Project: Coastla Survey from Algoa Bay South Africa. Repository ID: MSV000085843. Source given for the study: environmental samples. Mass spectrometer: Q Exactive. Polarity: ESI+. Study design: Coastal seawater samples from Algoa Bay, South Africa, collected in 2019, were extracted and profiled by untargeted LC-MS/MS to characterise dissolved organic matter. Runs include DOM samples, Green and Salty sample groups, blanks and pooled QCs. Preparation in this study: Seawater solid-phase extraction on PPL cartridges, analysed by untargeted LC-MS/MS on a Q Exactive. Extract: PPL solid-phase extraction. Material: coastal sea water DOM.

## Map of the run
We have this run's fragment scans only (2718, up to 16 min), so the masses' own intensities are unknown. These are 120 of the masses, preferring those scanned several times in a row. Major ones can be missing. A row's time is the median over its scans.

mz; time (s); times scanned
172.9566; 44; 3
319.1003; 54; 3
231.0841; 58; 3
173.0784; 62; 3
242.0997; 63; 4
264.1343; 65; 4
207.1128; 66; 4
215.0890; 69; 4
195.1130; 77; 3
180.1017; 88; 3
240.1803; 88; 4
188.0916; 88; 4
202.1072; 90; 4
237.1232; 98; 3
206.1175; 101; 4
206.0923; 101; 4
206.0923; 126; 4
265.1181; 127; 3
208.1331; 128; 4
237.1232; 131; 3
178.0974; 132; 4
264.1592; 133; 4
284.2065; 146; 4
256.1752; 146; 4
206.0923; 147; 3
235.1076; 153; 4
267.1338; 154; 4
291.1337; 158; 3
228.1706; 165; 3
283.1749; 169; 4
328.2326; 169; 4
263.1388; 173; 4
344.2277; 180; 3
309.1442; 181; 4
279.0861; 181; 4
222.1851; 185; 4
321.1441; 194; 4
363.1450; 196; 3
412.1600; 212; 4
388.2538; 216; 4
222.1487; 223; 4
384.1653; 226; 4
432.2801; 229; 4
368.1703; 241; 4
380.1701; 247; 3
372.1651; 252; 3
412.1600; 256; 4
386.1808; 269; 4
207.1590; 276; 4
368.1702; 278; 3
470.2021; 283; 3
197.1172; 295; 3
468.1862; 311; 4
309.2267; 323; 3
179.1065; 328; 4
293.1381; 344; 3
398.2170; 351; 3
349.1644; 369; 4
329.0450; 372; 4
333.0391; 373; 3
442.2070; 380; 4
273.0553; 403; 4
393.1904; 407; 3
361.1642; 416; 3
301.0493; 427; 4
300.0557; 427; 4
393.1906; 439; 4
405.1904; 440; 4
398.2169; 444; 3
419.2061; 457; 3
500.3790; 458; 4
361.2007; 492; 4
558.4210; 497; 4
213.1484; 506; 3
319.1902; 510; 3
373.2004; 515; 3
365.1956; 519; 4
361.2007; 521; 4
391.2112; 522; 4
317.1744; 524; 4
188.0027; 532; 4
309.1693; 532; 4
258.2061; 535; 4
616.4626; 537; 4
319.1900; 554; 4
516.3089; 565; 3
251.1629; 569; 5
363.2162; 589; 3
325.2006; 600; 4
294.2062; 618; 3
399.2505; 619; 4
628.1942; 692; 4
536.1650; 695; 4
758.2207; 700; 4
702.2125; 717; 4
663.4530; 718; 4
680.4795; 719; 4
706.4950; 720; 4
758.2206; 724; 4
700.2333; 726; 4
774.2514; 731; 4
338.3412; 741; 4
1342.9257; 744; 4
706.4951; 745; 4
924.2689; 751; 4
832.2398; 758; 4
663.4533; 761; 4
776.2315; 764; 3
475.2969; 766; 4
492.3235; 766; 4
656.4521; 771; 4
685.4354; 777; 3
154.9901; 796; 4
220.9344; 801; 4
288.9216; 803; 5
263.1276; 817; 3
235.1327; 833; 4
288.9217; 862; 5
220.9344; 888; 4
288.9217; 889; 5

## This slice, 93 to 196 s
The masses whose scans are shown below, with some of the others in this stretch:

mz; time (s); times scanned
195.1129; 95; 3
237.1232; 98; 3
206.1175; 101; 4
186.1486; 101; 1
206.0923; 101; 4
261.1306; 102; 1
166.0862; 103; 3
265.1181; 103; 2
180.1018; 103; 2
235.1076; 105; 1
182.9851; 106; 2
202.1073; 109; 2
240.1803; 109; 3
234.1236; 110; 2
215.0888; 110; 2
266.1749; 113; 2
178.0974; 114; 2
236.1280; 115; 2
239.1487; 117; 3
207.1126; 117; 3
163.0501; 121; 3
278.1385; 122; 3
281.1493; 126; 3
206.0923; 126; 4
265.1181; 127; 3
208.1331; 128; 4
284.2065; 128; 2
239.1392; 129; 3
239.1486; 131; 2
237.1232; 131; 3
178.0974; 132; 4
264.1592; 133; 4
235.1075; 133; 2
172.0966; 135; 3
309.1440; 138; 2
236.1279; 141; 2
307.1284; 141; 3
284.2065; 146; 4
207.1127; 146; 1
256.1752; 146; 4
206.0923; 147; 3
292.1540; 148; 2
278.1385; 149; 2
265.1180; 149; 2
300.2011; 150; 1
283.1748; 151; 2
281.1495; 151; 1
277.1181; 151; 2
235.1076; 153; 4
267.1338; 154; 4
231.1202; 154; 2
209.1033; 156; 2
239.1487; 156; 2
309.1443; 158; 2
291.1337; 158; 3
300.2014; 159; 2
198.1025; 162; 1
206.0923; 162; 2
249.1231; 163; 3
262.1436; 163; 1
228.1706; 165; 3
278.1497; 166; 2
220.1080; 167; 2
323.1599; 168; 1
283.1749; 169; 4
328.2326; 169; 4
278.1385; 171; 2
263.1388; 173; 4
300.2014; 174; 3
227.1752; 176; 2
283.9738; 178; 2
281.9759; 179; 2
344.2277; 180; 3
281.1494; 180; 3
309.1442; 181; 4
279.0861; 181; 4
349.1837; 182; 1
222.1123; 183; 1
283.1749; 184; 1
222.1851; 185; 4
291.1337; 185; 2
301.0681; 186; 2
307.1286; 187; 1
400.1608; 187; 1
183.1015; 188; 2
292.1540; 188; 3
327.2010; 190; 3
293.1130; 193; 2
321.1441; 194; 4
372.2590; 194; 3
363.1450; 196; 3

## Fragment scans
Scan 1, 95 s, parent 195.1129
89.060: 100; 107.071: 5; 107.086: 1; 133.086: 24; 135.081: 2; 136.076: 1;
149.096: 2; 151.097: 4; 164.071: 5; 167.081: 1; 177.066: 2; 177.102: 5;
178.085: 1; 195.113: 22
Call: Ion C10H15N2O2+, likely [M+H]+ of C10H14N2O2; structure open. (p = 0.80).
Candidates for C10H14N2O2 [M+H]+, with the chance of each:
  O=C1C2CCCN2C(=O)C2CCCN12: 0.11
  Laccarin, CC(O)=C1C(O)=NC2C1=NCCC2C: 0.04
  something else: 0.85
Peaks:
  164.071 C9H10NO2+
  177.102 C10H13N2O+
  195.113 C10H15N2O2+ (precursor)

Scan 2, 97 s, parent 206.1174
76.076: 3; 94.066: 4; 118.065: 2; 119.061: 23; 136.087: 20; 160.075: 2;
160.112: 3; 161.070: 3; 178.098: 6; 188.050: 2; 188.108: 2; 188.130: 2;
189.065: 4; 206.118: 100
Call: Ion formula probably C12H16NO2+.

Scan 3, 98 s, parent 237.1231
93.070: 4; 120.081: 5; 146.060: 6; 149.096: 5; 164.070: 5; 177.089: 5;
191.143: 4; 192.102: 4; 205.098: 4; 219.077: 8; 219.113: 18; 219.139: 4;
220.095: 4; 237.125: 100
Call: Ion C12H17N2O3+, likely [M+H]+ of C12H16N2O3; structure open. (p = 0.85).
Candidates for C12H16N2O3 [M+H]+, with the chance of each:
  Cyclobarbital, CCC1(C2=CCCCC2)C(=O)NC(=O)NC1=O: 0.44
  Hexobarbital, CN1C(=O)NC(=O)C(C)(C2=CCCCC2)C1=O: 0.13
  something else: 0.43
Peaks:
  93.070 C7H9+
  120.081 C8H10N+
  146.060 C9H8NO+
  164.070 C9H10NO2+
  192.102 C11H14NO2+
  205.098 C11H13N2O2+
  219.113 C12H15N2O2+
  237.125 C12H17N2O3+ (precursor)

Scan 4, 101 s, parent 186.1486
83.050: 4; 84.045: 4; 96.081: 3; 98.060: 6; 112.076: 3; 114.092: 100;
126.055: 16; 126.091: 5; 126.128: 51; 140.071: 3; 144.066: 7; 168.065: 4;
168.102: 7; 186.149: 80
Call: Ion C10H20NO2+, likely [M+H]+ of C10H19NO2; structure open. (p = 0.77).
Peaks:
  84.045 C4H6NO+
  98.060 C5H8NO+
  114.092 C6H12NO+
  126.091 C7H12NO+
  126.128 C8H16N+
  186.149 C10H20NO2+ (precursor)

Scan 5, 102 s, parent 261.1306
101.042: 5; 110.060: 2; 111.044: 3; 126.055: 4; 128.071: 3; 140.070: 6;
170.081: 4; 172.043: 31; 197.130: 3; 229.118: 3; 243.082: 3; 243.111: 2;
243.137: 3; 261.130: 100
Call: Ion formula C10H22NaO6+; adduct and structure open. Another ion of the same compound would help confirm this.

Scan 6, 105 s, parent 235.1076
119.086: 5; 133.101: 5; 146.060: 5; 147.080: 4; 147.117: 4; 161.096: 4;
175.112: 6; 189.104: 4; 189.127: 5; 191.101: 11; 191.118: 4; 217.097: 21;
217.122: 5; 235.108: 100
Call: Ion C12H15N2O3+, likely [M+H]+ of C12H14N2O3; structure open. (p = 0.86).
Peaks:
  119.086 C9H11+
  146.060 C9H8NO+
  147.080 C10H11O+
  147.117 C11H15+
  191.118 C11H15N2O+
  217.097 C12H13N2O2+
  235.108 C12H15N2O3+ (precursor)

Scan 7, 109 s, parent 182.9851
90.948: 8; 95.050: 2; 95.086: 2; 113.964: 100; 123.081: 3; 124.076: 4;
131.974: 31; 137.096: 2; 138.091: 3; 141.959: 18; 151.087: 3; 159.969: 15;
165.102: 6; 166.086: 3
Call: Likely iron adduct ion: FeC5H7N2O2+. A better scan would help confirm this. (p = 0.84)

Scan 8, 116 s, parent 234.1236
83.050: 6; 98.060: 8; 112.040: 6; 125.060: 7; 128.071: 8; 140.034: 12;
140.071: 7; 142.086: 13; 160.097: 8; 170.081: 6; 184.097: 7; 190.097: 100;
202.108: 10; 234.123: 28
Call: Ion formula probably C12H16N3O2+. (p = 0.88).
Peaks:
  83.050 C5H7O+
  98.060 C5H8NO+
  112.040 C5H6NO2+
  125.060 C7H9O2+
  128.071 C6H10NO2+
  140.071 C7H10NO2+
  142.086 C7H12NO2+
  190.097 C10H12N3O+
  234.123 C12H16N3O2+ (precursor)

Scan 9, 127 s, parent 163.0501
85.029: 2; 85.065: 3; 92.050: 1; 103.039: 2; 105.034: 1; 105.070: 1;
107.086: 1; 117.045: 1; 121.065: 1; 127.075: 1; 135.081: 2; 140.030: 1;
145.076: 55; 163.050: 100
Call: Ion C8H7N2O2+, likely [M+H]+ of C8H6N2O2; structure open.

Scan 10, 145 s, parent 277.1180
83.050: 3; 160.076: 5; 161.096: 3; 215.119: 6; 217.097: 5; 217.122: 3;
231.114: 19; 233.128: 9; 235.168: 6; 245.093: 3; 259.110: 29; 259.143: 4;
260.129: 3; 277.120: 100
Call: Ion C14H17N2O4+, likely [M+H]+ of C14H16N2O4; structure open. (p = 0.78).
Peaks:
  83.050 C5H7O+
  160.076 C10H10NO+
  215.119 C13H15N2O+
  217.097 C12H13N2O2+
  231.114 C13H15N2O2+
  233.128 C13H17N2O2+
  245.093 C13H13N2O3+
  277.120 C14H17N2O4+ (precursor)

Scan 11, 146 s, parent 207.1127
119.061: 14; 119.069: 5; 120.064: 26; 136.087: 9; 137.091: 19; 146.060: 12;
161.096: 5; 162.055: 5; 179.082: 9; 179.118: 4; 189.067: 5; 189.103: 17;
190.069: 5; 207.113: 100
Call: Ion formula C11H15N2O2+; adduct and structure open. (p = 0.99).
Peaks:
  119.061 C7H7N2+
  146.060 C9H8NO+
  162.055 C9H8NO2+
  179.082 C9H11N2O2+
  179.118 C10H15N2O+
  189.103 C11H13N2O+
  207.113 C11H15N2O2+ (precursor)

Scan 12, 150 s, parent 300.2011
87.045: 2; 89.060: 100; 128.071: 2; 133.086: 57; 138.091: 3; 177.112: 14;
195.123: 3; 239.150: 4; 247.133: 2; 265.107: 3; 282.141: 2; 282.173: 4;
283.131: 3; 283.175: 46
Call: Best structure, with high confidence: Hexaethylene glycol, OCCOCCOCCOCCOCCOCCO (C12H26O7, [M+NH4]+). (p = 0.92).
Candidates for C12H26O7 [M+NH4]+, with the chance of each:
  Hexaethylene glycol, OCCOCCOCCOCCOCCOCCO: 0.92
  something else: 0.08
Peaks:
  89.060 C4H9O2+
  239.150 C10H23O6+
  283.175 C12H27O7+

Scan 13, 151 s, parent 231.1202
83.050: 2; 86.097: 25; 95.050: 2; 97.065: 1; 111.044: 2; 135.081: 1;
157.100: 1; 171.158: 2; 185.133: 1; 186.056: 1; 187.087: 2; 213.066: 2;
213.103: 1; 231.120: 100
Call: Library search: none. Formula: undetermined. Fragments with one fitting formula: 86.097 C5H12N+.

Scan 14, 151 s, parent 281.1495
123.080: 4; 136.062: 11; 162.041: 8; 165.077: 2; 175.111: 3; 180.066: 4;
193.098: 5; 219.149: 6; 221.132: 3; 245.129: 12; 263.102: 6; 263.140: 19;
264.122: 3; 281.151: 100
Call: Ion formula probably C14H21N2O4+. (p = 0.57).
Peaks:
  175.111 C12H15O+
  180.066 C9H10NO3+
  193.098 C10H13N2O2+
  219.149 C13H19N2O+
  245.129 C14H17N2O2+
  263.140 C14H19N2O3+
  281.151 C14H21N2O4+ (precursor)

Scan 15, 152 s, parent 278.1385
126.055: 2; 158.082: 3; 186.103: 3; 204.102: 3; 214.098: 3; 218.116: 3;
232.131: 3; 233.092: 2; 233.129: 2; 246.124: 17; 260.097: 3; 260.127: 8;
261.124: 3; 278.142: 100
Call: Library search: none. Formula: undetermined. Neutral losses: H2O to 260.127. Fragments with one fitting formula: 158.082 C7H12NO3+, 126.055 C6H8NO2+.

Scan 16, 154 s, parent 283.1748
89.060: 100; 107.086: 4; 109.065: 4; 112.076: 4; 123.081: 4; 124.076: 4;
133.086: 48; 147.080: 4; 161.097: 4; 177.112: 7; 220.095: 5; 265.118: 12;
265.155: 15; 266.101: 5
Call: Appears at about the same time as scan 12, and together they fit one molecule, C12H26O7, as [M+NH4]+ there and [M+H]+ here. Going by this scan only: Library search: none. Formula candidates: C12H27O7+ 0.73. If right, neutral C12H26O7, [M+H]+. If C12H27O7+: peaks explained: 177.112 C8H17O4+, 147.080 C10H11O+, 109.065 C7H9O+, 107.086 C8H11+, 89.060 C4H9O2+.

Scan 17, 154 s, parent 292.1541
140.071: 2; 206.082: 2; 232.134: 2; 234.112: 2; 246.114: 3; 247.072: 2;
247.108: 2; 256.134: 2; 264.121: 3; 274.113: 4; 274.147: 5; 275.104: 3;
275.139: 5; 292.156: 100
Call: Ion formula C16H22NO4+; adduct and structure open. (p = 0.92).
Candidates for C16H21NO4 [M+H]+, with the chance of each:
  4-cyano-4-(3,4-dimethoxyphenyl)-5-methylhexanoic acid, COc1ccc(C(C#N)(CCC(=O)O)C(C)C)cc1OC: 0.14
  something else: 0.86
Peaks:
  140.071 C7H10NO2+
  206.082 C11H12NO3+
  232.134 C14H18NO2+
  234.112 C13H16NO3+
  246.114 C14H16NO3+
  256.134 C16H18NO2+
  292.156 C16H22NO4+ (precursor)

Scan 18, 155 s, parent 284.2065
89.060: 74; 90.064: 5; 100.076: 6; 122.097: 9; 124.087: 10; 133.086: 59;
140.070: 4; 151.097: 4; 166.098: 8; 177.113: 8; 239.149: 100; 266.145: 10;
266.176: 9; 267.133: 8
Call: Ion C12H30NO6+, likely [M+NH4]+ of C12H26O6; structure open. (p = 0.88). Class: Organooxygen compounds.
Candidates for C12H26O6 [M+NH4]+, with the chance of each:
  3,6,9,12,15-Pentaoxaheptadecan-1-ol, CCOCCOCCOCCOCCOCCO: 0.41
  something else: 0.59
Peaks:
  89.060 C4H9O2+
  151.097 C6H15O4+
  239.149 C10H23O6+

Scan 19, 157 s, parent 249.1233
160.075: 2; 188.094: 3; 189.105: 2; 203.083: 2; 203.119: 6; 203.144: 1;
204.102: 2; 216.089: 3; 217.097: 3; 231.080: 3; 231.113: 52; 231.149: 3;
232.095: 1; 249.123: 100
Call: Ion C13H17N2O3+, likely [M+H]+ of C13H16N2O3; structure open. (p = 0.70).
Candidates for C13H16N2O3 [M+H]+, with the chance of each:
  CC1=C(N2CC2)C(=O)C(CCO)=C(N2CC2)C1=O: 0.07
  Cc1c(CO)c2c(n1C)C(=O)C=C(N(C)C)C2=O: 0.07
  something else: 0.86
Peaks:
  203.119 C12H15N2O+
  217.097 C12H13N2O2+
  231.113 C13H15N2O2+
  249.123 C13H17N2O3+ (precursor)

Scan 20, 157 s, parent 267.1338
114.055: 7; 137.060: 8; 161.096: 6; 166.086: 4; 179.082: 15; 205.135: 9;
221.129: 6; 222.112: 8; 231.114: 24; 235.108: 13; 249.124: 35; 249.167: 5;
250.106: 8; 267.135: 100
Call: Ion C13H19N2O4+, likely [M+H]+ of C13H18N2O4; structure open. (p = 0.85).
Peaks:
  114.055 C5H8NO2+
  137.060 C8H9O2+
  166.086 C9H12NO2+
  179.082 C9H11N2O2+
  221.129 C12H17N2O2+
  222.112 C12H16NO3+
  235.108 C12H15N2O3+
  249.124 C13H17N2O3+
  267.135 C13H19N2O4+ (precursor)

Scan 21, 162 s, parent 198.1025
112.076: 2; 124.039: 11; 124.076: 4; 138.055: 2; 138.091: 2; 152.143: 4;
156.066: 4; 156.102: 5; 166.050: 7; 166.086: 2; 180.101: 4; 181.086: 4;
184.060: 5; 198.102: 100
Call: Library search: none. Formula: undetermined.

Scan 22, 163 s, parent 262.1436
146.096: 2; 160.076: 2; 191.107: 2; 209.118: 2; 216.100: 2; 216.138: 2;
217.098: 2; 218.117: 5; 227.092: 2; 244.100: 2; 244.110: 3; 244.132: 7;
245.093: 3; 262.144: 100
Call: Ion formula C15H20NO3+; adduct and structure open. (p = 1.00).
Peaks:
  146.096 C10H12N+
  160.076 C10H10NO+
  191.107 C12H15O2+
  209.118 C12H17O3+
  216.138 C14H18NO+
  218.117 C13H16NO2+
  244.110 C15H16O3+•
  262.144 C15H20NO3+ (precursor)

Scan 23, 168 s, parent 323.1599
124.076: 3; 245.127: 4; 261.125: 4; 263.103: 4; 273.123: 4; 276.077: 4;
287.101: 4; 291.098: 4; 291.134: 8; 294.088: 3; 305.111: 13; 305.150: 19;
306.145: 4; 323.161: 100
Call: Ion C16H23N2O5+, likely [M+H]+ of C16H22N2O5; structure open. (p = 0.76).
Peaks:
  124.076 C7H10NO+
  263.103 C13H15N2O4+
  273.123 C15H17N2O3+
  291.134 C15H19N2O4+
  305.150 C16H21N2O4+
  323.161 C16H23N2O5+ (precursor)

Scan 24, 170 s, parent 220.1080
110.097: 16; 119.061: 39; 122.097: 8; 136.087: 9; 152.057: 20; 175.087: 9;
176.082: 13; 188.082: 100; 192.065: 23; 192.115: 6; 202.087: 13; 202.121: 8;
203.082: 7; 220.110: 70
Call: Ion formula probably C11H14N3O2+. (p = 0.75).
Peaks:
  110.097 C7H12N+
  119.061 C7H7N2+
  122.097 C8H12N+
  136.087 C7H10N3+
  175.087 C10H11N2O+
  176.082 C9H10N3O+
  188.082 C10H10N3O+
  203.082 C11H11N2O2+
  220.110 C11H14N3O2+ (precursor)

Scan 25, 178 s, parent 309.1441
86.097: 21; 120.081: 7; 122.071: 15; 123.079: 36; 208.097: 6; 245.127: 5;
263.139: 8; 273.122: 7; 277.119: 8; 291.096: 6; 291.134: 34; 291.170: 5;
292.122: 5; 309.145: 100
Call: Ion formula C15H21N2O5+; adduct and structure open. (p = 0.98).
Peaks:
  86.097 C5H12N+
  120.081 C8H10N+
  208.097 C11H14NO3+
  263.139 C14H19N2O3+
  277.119 C14H17N2O4+
  291.134 C15H19N2O4+
  309.145 C15H21N2O5+ (precursor)

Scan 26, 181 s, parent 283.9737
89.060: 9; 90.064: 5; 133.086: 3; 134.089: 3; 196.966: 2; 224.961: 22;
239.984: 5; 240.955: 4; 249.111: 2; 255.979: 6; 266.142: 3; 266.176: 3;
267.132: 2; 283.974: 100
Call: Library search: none. Formula: undetermined. Neutral losses: CO to 255.979, CO2 to 239.984.

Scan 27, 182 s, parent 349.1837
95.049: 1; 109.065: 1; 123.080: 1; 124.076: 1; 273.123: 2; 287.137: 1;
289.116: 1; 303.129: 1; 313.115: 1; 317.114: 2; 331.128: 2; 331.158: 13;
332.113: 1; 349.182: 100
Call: Ion formula probably C14H30NaO8+. Another ion of the same compound would help confirm this.

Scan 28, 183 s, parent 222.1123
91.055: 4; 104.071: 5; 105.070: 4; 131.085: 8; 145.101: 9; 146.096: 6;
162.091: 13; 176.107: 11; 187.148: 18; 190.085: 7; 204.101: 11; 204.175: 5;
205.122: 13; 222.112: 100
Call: Ion C12H16NO3+, likely [M+H]+ of C12H15NO3; structure open. (p = 0.72).
Peaks:
  91.055 C7H7+
  104.071 C4H10NO2+
  105.070 C8H9+
  131.085 C10H11+
  146.096 C10H12N+
  162.091 C10H12NO+
  176.107 C11H14NO+
  190.085 C11H12NO2+
  222.112 C12H16NO3+ (precursor)

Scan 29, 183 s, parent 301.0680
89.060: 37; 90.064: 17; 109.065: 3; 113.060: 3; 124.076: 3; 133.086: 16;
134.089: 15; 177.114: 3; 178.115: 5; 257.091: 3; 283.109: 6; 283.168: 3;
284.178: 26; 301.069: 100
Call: Ion formula C14H14NaO6+; adduct and structure open. Another ion of the same compound would help confirm this.

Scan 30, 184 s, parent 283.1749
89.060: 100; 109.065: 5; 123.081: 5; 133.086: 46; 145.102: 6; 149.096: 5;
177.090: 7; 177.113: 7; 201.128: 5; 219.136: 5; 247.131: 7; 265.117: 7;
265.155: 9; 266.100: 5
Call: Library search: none. Formula candidates: C12H27O7+ 0.68. If right, neutral C12H26O7, [M+H]+. If C12H27O7+: fragments: 109.065 C7H9O+, 89.060 C4H9O2+.

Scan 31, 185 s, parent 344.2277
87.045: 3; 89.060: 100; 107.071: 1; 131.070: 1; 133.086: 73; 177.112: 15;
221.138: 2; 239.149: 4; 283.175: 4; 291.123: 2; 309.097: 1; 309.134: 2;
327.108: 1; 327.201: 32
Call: Best structure, with high confidence: heptaethylene glycol, OCCOCCOCCOCCOCCOCCOCCO (C14H30O8, [M+NH4]+). (p = 0.96).
Candidates for C14H30O8 [M+NH4]+, with the chance of each:
  heptaethylene glycol, OCCOCCOCCOCCOCCOCCOCCO: 0.96
  something else: 0.04
Peaks:
  89.060 C4H9O2+
  177.112 C8H17O4+
  327.201 C14H31O8+

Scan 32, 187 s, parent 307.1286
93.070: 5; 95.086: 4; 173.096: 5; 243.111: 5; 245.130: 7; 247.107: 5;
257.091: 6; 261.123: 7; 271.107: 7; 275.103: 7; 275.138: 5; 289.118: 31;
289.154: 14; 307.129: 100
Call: Ion C15H19N2O5+, likely [M+H]+ of C15H18N2O5; structure open. (p = 0.84).
Candidates for C15H18N2O5 [M+H]+, with the chance of each:
  COC1=C(C)C(=O)C2=C(C1=O)C(CO)C1(O)C3C(CN21)N3C (in silico): 0.13
  COC1=C(C)C(=O)C2=C(C1=O)C1CN(C)C(=O)C(C2O)N1C: 0.09
  something else: 0.78
Peaks:
  93.070 C7H9+
  95.086 C7H11+
  247.107 C13H15N2O3+
  257.091 C14H13N2O3+
  261.123 C14H17N2O3+
  271.107 C15H15N2O3+
  275.103 C14H15N2O4+
  289.118 C15H17N2O4+
  307.129 C15H19N2O5+ (precursor)

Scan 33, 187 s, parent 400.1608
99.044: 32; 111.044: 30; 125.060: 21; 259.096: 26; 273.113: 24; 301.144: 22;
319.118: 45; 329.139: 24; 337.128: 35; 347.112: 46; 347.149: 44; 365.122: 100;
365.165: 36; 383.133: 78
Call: Ion C18H26NO9+, likely [M+NH4]+ of C18H22O9; structure open. (p = 0.91).
Peaks:
  99.044 C5H7O2+
  111.044 C6H7O2+
  125.060 C7H9O2+
  259.096 C15H15O4+
  273.113 C16H17O4+
  319.118 C17H19O6+
  337.128 C17H21O7+
  347.112 C18H19O7+
  383.133 C18H23O9+

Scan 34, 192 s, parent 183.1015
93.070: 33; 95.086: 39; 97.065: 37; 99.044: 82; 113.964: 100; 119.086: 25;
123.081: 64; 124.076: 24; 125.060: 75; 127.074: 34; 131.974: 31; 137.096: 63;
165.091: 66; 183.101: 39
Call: Ion C10H15O3+, likely [M+H]+ of C10H14O3; structure open. (p = 0.83).
Peaks:
  93.070 C7H9+
  95.086 C7H11+
  97.065 C6H9O+
  99.044 C5H7O2+
  119.086 C9H11+
  125.060 C7H9O2+
  137.096 C9H13O+
  165.091 C10H13O2+
  183.101 C10H15O3+ (precursor)

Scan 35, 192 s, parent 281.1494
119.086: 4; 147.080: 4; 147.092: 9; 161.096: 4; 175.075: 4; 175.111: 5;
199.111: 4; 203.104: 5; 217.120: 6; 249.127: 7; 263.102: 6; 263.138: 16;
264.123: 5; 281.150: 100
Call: Ion formula C14H21N2O4+; adduct and structure open. (p = 0.93).
Peaks:
  119.086 C9H11+
  147.080 C10H11O+
  147.092 C9H11N2+
  175.075 C11H11O2+
  175.111 C12H15O+
  264.123 C14H18NO4+
  281.150 C14H21N2O4+ (precursor)

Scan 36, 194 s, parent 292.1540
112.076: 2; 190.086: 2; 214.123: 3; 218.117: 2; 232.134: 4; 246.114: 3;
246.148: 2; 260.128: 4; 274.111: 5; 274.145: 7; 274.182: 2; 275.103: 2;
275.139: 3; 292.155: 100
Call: Ion C16H22NO4+, likely [M+H]+ of C16H21NO4; structure open. (p = 0.75).
Candidates for C16H21NO4 [M+H]+, with the chance of each:
  4-cyano-4-(3,4-dimethoxyphenyl)-5-methylhexanoic acid, COc1ccc(C(C#N)(CCC(=O)O)C(C)C)cc1OC: 0.19
  something else: 0.81
Peaks:
  112.076 C6H10NO+
  190.086 C11H12NO2+
  214.123 C14H16NO+
  218.117 C13H16NO2+
  232.134 C14H18NO2+
  260.128 C15H18NO3+
  292.155 C16H22NO4+ (precursor)

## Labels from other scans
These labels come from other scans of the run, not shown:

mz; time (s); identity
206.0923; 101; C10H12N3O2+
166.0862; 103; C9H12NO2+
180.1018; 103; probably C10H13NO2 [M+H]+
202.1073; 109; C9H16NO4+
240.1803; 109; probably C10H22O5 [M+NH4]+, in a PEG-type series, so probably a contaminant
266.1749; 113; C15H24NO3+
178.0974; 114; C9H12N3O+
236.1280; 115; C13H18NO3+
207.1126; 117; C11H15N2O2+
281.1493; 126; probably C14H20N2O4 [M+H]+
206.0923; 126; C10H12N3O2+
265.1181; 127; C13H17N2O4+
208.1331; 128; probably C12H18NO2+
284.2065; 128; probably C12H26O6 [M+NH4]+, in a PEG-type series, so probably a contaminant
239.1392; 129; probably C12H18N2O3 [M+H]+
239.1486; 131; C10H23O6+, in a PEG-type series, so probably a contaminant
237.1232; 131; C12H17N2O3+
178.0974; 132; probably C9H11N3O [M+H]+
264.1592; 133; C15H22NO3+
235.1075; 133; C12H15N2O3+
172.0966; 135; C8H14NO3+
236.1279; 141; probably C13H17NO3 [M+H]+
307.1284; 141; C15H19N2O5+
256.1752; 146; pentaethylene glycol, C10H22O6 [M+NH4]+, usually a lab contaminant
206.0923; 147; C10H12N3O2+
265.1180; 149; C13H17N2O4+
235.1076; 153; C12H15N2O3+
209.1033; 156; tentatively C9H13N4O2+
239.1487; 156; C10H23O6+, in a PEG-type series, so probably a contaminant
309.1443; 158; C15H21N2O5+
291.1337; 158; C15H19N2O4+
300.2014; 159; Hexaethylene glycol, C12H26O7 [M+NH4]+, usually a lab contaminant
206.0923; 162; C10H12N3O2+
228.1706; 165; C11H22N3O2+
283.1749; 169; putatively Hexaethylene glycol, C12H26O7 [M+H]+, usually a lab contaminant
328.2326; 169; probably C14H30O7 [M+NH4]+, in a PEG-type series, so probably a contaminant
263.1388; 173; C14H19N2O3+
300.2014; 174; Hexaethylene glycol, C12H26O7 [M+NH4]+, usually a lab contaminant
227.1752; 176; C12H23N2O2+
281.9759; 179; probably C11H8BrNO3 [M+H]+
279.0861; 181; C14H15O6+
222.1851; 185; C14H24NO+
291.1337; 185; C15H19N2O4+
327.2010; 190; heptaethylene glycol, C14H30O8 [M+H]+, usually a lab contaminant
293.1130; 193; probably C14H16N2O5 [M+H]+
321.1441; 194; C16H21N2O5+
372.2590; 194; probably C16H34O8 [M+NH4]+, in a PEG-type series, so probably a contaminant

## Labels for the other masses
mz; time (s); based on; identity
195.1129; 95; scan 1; probably C10H14N2O2 [M+H]+
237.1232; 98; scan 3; probably C12H16N2O3 [M+H]+
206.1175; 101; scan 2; tentatively C12H16NO2+
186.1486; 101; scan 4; probably C10H19NO2 [M+H]+
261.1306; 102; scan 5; probably C10H22NaO6+
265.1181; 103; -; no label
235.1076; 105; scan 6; probably C12H14N2O3 [M+H]+
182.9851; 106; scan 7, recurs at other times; probably an iron adduct ion (perhaps background, or a peak's tail)
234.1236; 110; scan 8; tentatively C12H16N3O2+
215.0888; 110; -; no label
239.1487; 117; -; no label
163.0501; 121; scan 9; probably C8H6N2O2 [M+H]+
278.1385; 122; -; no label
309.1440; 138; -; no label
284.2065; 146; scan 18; probably C12H26O6 [M+NH4]+, in a PEG-type series, so probably a contaminant
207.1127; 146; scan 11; C11H15N2O2+
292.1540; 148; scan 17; C16H22NO4+
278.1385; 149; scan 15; no label
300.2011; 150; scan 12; Hexaethylene glycol, C12H26O7 [M+NH4]+, usually a lab contaminant
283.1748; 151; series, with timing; probably [M+H]+ of the molecule that gives 300.2011 (Hexaethylene glycol), usually a lab contaminant
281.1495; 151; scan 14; tentatively C14H21N2O4+
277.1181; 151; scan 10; probably C14H16N2O4 [M+H]+
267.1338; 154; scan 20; probably C13H18N2O4 [M+H]+
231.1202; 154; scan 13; no label
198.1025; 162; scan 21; no label
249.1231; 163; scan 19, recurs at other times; probably C13H16N2O3 [M+H]+ (perhaps background, or a peak's tail)
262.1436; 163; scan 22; C15H20NO3+
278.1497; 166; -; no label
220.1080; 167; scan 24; tentatively C11H14N3O2+
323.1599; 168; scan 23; probably C16H22N2O5 [M+H]+
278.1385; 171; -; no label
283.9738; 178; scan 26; no label
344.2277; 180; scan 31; heptaethylene glycol, C14H30O8 [M+NH4]+, usually a lab contaminant
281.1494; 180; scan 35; C14H21N2O4+
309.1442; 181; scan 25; C15H21N2O5+
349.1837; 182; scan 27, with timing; probably [M+Na]+ of the molecule that gives 344.2277 (heptaethylene glycol), usually a lab contaminant
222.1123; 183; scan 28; probably C12H15NO3 [M+H]+
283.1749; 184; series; likely an ethoxylated polymer, one of a series 44.026 Da apart in neutral mass
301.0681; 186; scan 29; probably C14H14NaO6+
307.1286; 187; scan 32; probably C15H18N2O5 [M+H]+
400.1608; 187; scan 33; probably C18H22O9 [M+NH4]+
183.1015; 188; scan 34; probably C10H14O3 [M+H]+
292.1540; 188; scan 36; probably C16H21NO4 [M+H]+
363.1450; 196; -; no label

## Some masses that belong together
- At 150 s, 2 masses probably come from one molecule, Hexaethylene glycol (C12H26O7), usually a lab contaminant: 300.2011 [M+NH4]+ and 283.1748 [M+H]+.
- At 180 s, 2 masses probably come from one molecule, heptaethylene glycol (C14H30O8), usually a lab contaminant: 344.2277 [M+NH4]+ and 349.1837 [M+Na]+.